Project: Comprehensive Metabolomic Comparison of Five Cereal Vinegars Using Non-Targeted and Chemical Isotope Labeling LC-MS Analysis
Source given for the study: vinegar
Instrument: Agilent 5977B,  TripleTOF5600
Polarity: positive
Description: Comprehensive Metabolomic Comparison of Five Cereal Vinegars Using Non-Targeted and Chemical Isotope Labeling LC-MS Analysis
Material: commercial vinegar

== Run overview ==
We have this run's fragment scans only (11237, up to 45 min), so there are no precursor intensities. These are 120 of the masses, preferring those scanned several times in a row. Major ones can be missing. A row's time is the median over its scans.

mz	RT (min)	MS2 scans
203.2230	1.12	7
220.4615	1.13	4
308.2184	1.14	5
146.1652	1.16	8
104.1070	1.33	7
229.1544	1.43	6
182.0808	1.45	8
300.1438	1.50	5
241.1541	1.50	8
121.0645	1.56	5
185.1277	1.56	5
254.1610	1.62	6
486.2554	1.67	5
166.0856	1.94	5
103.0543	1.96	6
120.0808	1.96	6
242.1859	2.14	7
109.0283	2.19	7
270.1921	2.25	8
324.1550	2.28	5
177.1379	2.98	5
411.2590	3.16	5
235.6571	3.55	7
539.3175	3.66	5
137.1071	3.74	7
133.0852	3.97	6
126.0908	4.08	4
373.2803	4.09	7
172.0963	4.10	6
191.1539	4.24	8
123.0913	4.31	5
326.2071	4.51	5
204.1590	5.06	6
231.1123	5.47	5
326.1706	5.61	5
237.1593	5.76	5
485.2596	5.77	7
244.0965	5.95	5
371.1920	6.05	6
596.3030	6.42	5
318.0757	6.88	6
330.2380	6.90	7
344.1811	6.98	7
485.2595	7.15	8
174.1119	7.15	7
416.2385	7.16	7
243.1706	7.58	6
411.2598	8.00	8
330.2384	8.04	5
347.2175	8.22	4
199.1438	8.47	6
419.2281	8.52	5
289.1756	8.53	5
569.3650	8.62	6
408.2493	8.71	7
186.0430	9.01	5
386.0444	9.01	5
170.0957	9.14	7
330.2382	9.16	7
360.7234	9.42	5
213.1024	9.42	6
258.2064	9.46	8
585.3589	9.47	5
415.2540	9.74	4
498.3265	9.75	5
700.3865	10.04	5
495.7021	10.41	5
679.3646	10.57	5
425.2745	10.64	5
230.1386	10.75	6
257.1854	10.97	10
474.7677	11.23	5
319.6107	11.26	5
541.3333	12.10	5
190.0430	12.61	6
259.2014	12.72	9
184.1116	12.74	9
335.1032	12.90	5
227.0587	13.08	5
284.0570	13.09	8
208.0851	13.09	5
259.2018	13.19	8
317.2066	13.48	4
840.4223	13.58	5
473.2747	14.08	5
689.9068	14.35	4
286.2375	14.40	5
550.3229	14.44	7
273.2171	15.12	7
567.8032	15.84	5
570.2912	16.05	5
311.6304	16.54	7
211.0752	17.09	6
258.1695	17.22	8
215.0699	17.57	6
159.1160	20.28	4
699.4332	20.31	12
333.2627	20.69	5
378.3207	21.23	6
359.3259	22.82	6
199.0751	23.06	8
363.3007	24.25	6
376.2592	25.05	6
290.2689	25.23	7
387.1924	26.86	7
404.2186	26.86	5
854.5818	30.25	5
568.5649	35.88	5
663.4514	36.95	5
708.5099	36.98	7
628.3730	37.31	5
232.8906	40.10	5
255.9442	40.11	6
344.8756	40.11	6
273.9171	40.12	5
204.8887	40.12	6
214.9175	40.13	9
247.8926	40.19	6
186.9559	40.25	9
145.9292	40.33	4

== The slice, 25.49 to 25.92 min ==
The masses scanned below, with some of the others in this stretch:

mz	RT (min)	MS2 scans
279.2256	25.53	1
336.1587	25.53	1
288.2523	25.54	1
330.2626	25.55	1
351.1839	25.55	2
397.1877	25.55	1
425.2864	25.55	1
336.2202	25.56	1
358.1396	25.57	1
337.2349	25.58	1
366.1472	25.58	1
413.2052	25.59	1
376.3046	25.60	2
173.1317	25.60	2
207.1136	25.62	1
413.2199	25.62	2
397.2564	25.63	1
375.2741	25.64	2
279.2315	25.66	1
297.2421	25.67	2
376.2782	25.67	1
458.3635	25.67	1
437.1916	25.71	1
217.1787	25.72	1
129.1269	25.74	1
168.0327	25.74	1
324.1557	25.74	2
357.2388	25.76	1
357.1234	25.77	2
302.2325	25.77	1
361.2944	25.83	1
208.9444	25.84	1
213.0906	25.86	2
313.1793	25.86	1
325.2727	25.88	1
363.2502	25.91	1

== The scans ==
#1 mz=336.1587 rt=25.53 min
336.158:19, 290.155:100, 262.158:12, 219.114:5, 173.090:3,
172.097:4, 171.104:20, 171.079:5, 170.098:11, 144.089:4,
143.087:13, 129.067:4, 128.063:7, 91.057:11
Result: Precursor loses CH2O2 to 290.155, C2H2O3 to 262.158. Small ions: 170.098 C12H12N+. Ranked ion formulas (unconfirmed): C13H26N3O5S+, score 0.32. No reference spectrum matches.

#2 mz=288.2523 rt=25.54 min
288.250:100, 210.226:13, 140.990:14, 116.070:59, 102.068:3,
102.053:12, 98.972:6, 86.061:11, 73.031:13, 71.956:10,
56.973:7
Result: Small ions: 116.070 C5H10NO2+, 86.061 C4H8NO+. Ranked ion formulas (unconfirmed): C16H34NO3+, score 0.31. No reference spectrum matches.

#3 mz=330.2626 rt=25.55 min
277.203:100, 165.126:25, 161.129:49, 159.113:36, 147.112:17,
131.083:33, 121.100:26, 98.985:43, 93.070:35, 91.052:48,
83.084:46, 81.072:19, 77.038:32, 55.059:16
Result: Ion formula C18H36NO4+; adduct and structure open.

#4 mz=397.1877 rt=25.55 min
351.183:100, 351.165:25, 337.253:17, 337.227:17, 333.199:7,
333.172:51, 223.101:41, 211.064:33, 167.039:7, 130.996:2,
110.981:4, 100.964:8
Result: Precursor loses CH2O2 to 351.183, CH2O2 + H2O to 333.172. Formula: undetermined. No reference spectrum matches.

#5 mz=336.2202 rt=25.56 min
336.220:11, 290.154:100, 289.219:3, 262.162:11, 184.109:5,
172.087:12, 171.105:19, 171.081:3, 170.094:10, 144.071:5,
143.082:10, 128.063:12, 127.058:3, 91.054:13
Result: Small ions: 91.054 C7H7+. Ranked ion formulas (unconfirmed): C16H34NO4S+, score 0.12. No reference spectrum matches.

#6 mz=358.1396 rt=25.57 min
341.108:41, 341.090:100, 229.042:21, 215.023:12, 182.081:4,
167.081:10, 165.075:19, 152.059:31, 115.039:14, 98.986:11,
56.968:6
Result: Ion formula C21H21NNaO3+; adduct and structure open. Another ion of the same compound would help confirm this.

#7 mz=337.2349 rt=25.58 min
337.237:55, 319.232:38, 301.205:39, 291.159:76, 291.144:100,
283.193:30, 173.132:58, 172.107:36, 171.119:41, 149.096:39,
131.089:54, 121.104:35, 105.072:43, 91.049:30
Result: Best ion formula, uncertain: C18H34NaO4+. Another ion of the same compound would help confirm this. Much of the strong signal is not assigned to this ion.

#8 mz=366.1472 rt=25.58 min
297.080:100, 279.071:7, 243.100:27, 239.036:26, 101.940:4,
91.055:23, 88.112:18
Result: Small ions: 91.055 C7H7+, 88.112 C5H14N+. Commonly read as 91.055 (benzyl or tropylium), though other structures fit. Ranked ion formulas (unconfirmed): C17H24N3O4S+, score 0.30. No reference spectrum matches.

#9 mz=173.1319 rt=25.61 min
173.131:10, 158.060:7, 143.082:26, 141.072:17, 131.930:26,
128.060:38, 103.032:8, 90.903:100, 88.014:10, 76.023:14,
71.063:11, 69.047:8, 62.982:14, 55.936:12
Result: Best ion formula, uncertain: C13H17+. This spectrum alone may not be enough to confirm it. Much of the strong signal is not assigned to this ion.

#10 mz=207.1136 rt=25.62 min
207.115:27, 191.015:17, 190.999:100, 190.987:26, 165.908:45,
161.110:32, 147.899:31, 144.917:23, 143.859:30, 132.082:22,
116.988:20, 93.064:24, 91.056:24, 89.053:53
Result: Precursor loses C2H5NO2 to 132.082. Small ions: 132.082 C9H10N+. Formula: undetermined. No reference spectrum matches.

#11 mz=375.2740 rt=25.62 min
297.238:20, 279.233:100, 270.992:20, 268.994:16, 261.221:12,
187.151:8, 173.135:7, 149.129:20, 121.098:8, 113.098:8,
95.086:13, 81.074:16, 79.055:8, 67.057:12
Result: Best ion formula, uncertain: C20H39O6+. Estimated probability 0.57.
Peak formulas, by exact mass: 279.233 C18H31O2+ | 261.221 C18H29O+ | 95.086 C7H11+ | 79.055 C6H7+

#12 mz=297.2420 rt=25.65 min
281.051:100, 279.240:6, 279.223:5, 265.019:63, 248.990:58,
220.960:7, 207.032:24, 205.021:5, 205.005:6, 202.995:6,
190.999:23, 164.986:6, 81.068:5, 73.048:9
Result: Likely siloxane background ion. Estimated probability 0.95.

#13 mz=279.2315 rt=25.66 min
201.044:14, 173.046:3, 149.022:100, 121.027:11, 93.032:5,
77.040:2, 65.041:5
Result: Best ion formula, uncertain: C18H31O2+. This spectrum alone may not be enough to confirm it. Much of the strong signal is not assigned to this ion.

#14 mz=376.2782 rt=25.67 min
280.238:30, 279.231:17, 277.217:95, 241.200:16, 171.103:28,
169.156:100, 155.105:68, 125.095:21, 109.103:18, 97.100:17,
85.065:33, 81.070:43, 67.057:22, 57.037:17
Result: Small ions: 171.103 C9H15O3+, 81.070 C6H9+. Formula: undetermined. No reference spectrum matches.

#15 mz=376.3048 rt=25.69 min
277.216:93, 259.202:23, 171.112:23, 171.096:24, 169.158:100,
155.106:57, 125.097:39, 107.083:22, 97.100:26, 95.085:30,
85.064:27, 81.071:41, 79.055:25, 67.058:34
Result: Best ion formula, uncertain: C20H42NO5+. A better scan would help confirm this.

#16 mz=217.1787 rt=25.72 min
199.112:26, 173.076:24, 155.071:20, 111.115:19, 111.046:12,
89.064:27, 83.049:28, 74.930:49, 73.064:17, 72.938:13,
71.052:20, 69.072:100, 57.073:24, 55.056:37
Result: Ion C12H25O3+, likely [M+H]+ of C12H24O3; structure open. Much of the strong signal is not assigned to this ion.

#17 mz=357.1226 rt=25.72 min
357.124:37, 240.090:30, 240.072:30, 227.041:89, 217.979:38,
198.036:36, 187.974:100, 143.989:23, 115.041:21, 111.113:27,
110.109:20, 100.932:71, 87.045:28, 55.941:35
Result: Small ions: 87.045 C4H7O2+. Formula: undetermined. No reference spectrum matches.

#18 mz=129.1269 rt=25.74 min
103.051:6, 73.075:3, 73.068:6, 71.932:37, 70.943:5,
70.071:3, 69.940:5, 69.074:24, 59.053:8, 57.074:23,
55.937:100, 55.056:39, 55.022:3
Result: Ion C8H17O+, likely [M+H]+ of C8H16O; structure open. Much of the strong signal is not assigned to this ion.

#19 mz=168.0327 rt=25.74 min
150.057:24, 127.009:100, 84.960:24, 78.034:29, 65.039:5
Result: Small ions: 78.034 C5H4N+, 65.039 C5H5+. Formula: undetermined. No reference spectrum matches.

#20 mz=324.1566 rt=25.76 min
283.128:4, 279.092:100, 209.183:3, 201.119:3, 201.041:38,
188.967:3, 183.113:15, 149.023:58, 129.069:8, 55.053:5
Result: Ion formula C18H23NNaO3+; adduct and structure open. Another ion of the same compound would help confirm this.

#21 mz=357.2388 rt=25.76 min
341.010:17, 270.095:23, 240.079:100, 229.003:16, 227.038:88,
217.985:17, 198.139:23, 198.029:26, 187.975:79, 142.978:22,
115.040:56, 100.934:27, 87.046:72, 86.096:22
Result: Small ions: 86.096 C5H12N+. Commonly read as 86.096 (leucine or isoleucine immonium), though other structures fit. Formula: undetermined. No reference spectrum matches.

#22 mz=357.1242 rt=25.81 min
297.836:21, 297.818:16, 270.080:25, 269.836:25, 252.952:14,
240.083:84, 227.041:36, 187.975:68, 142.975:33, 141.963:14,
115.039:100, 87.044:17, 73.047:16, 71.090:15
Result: Small ions: 115.039 C5H7O3+, 87.044 C4H7O2+. Formula: undetermined. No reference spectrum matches.

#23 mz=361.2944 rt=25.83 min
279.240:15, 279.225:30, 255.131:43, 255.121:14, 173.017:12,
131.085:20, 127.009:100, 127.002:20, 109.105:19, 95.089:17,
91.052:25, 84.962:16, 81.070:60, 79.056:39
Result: Small ions: 131.085 C10H11+, 81.070 C6H9+. Formula: undetermined. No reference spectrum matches.

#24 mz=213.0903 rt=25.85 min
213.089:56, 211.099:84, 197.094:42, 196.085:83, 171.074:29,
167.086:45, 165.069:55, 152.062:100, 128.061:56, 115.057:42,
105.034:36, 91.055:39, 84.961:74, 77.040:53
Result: Precursor loses CH2O2 to 167.086. Small ions: 91.055 C7H7+. Commonly read as 91.055 (benzyl or tropylium), though other structures fit. Formula: undetermined. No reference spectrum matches.

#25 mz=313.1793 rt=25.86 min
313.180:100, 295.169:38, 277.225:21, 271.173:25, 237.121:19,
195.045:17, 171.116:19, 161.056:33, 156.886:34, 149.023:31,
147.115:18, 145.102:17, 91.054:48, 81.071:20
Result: Ion formula C20H25O3+; adduct and structure open.

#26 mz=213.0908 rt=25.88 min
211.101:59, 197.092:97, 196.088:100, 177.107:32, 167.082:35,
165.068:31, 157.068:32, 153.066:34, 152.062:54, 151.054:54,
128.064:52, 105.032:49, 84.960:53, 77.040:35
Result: Small ions: 77.040 C6H5+. Formula: undetermined. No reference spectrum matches.

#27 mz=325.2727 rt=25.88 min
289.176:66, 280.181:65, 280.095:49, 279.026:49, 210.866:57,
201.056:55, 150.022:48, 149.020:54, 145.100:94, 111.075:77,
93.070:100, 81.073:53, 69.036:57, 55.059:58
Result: Best ion formula, uncertain: C20H37O3+. Much of the strong signal is not assigned to this ion.

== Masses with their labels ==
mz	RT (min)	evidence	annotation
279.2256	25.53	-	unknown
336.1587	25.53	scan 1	unknown
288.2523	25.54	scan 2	unknown
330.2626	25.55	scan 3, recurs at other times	probably C18H36NO4+ (perhaps background, or a peak's tail)
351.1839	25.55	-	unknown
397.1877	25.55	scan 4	unknown
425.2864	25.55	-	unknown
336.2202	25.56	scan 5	unknown
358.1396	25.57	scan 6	probably C21H21NNaO3+
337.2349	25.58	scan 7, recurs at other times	tentatively C18H34NaO4+ (the spectrum may be mixed) (perhaps background, or a peak's tail)
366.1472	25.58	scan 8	unknown
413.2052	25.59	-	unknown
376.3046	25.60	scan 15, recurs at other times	tentatively C20H42NO5+ (perhaps background, or a peak's tail)
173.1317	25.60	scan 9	tentatively C13H17+ (the spectrum may be mixed)
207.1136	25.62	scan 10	unknown
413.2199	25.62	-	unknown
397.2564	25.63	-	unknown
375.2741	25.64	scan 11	tentatively C20H39O6+
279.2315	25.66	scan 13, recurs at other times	tentatively C18H31O2+ (the spectrum may be mixed) (perhaps background, or a peak's tail)
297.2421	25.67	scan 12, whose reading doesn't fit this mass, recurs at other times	unknown (perhaps background, or a peak's tail)
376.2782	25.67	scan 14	unknown
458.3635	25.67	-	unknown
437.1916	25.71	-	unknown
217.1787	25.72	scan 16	probably C12H24O3 [M+H]+ (the spectrum may be mixed)
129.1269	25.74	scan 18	probably C8H16O [M+H]+ (the spectrum may be mixed)
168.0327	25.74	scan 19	unknown
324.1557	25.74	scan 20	probably C18H23NNaO3+
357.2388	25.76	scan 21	unknown
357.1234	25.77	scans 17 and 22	unknown
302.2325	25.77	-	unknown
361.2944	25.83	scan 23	unknown
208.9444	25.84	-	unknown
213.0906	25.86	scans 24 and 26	unknown
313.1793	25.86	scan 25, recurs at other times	probably C20H25O3+ (perhaps background, or a peak's tail)
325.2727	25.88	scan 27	tentatively C20H37O3+ (the spectrum may be mixed)
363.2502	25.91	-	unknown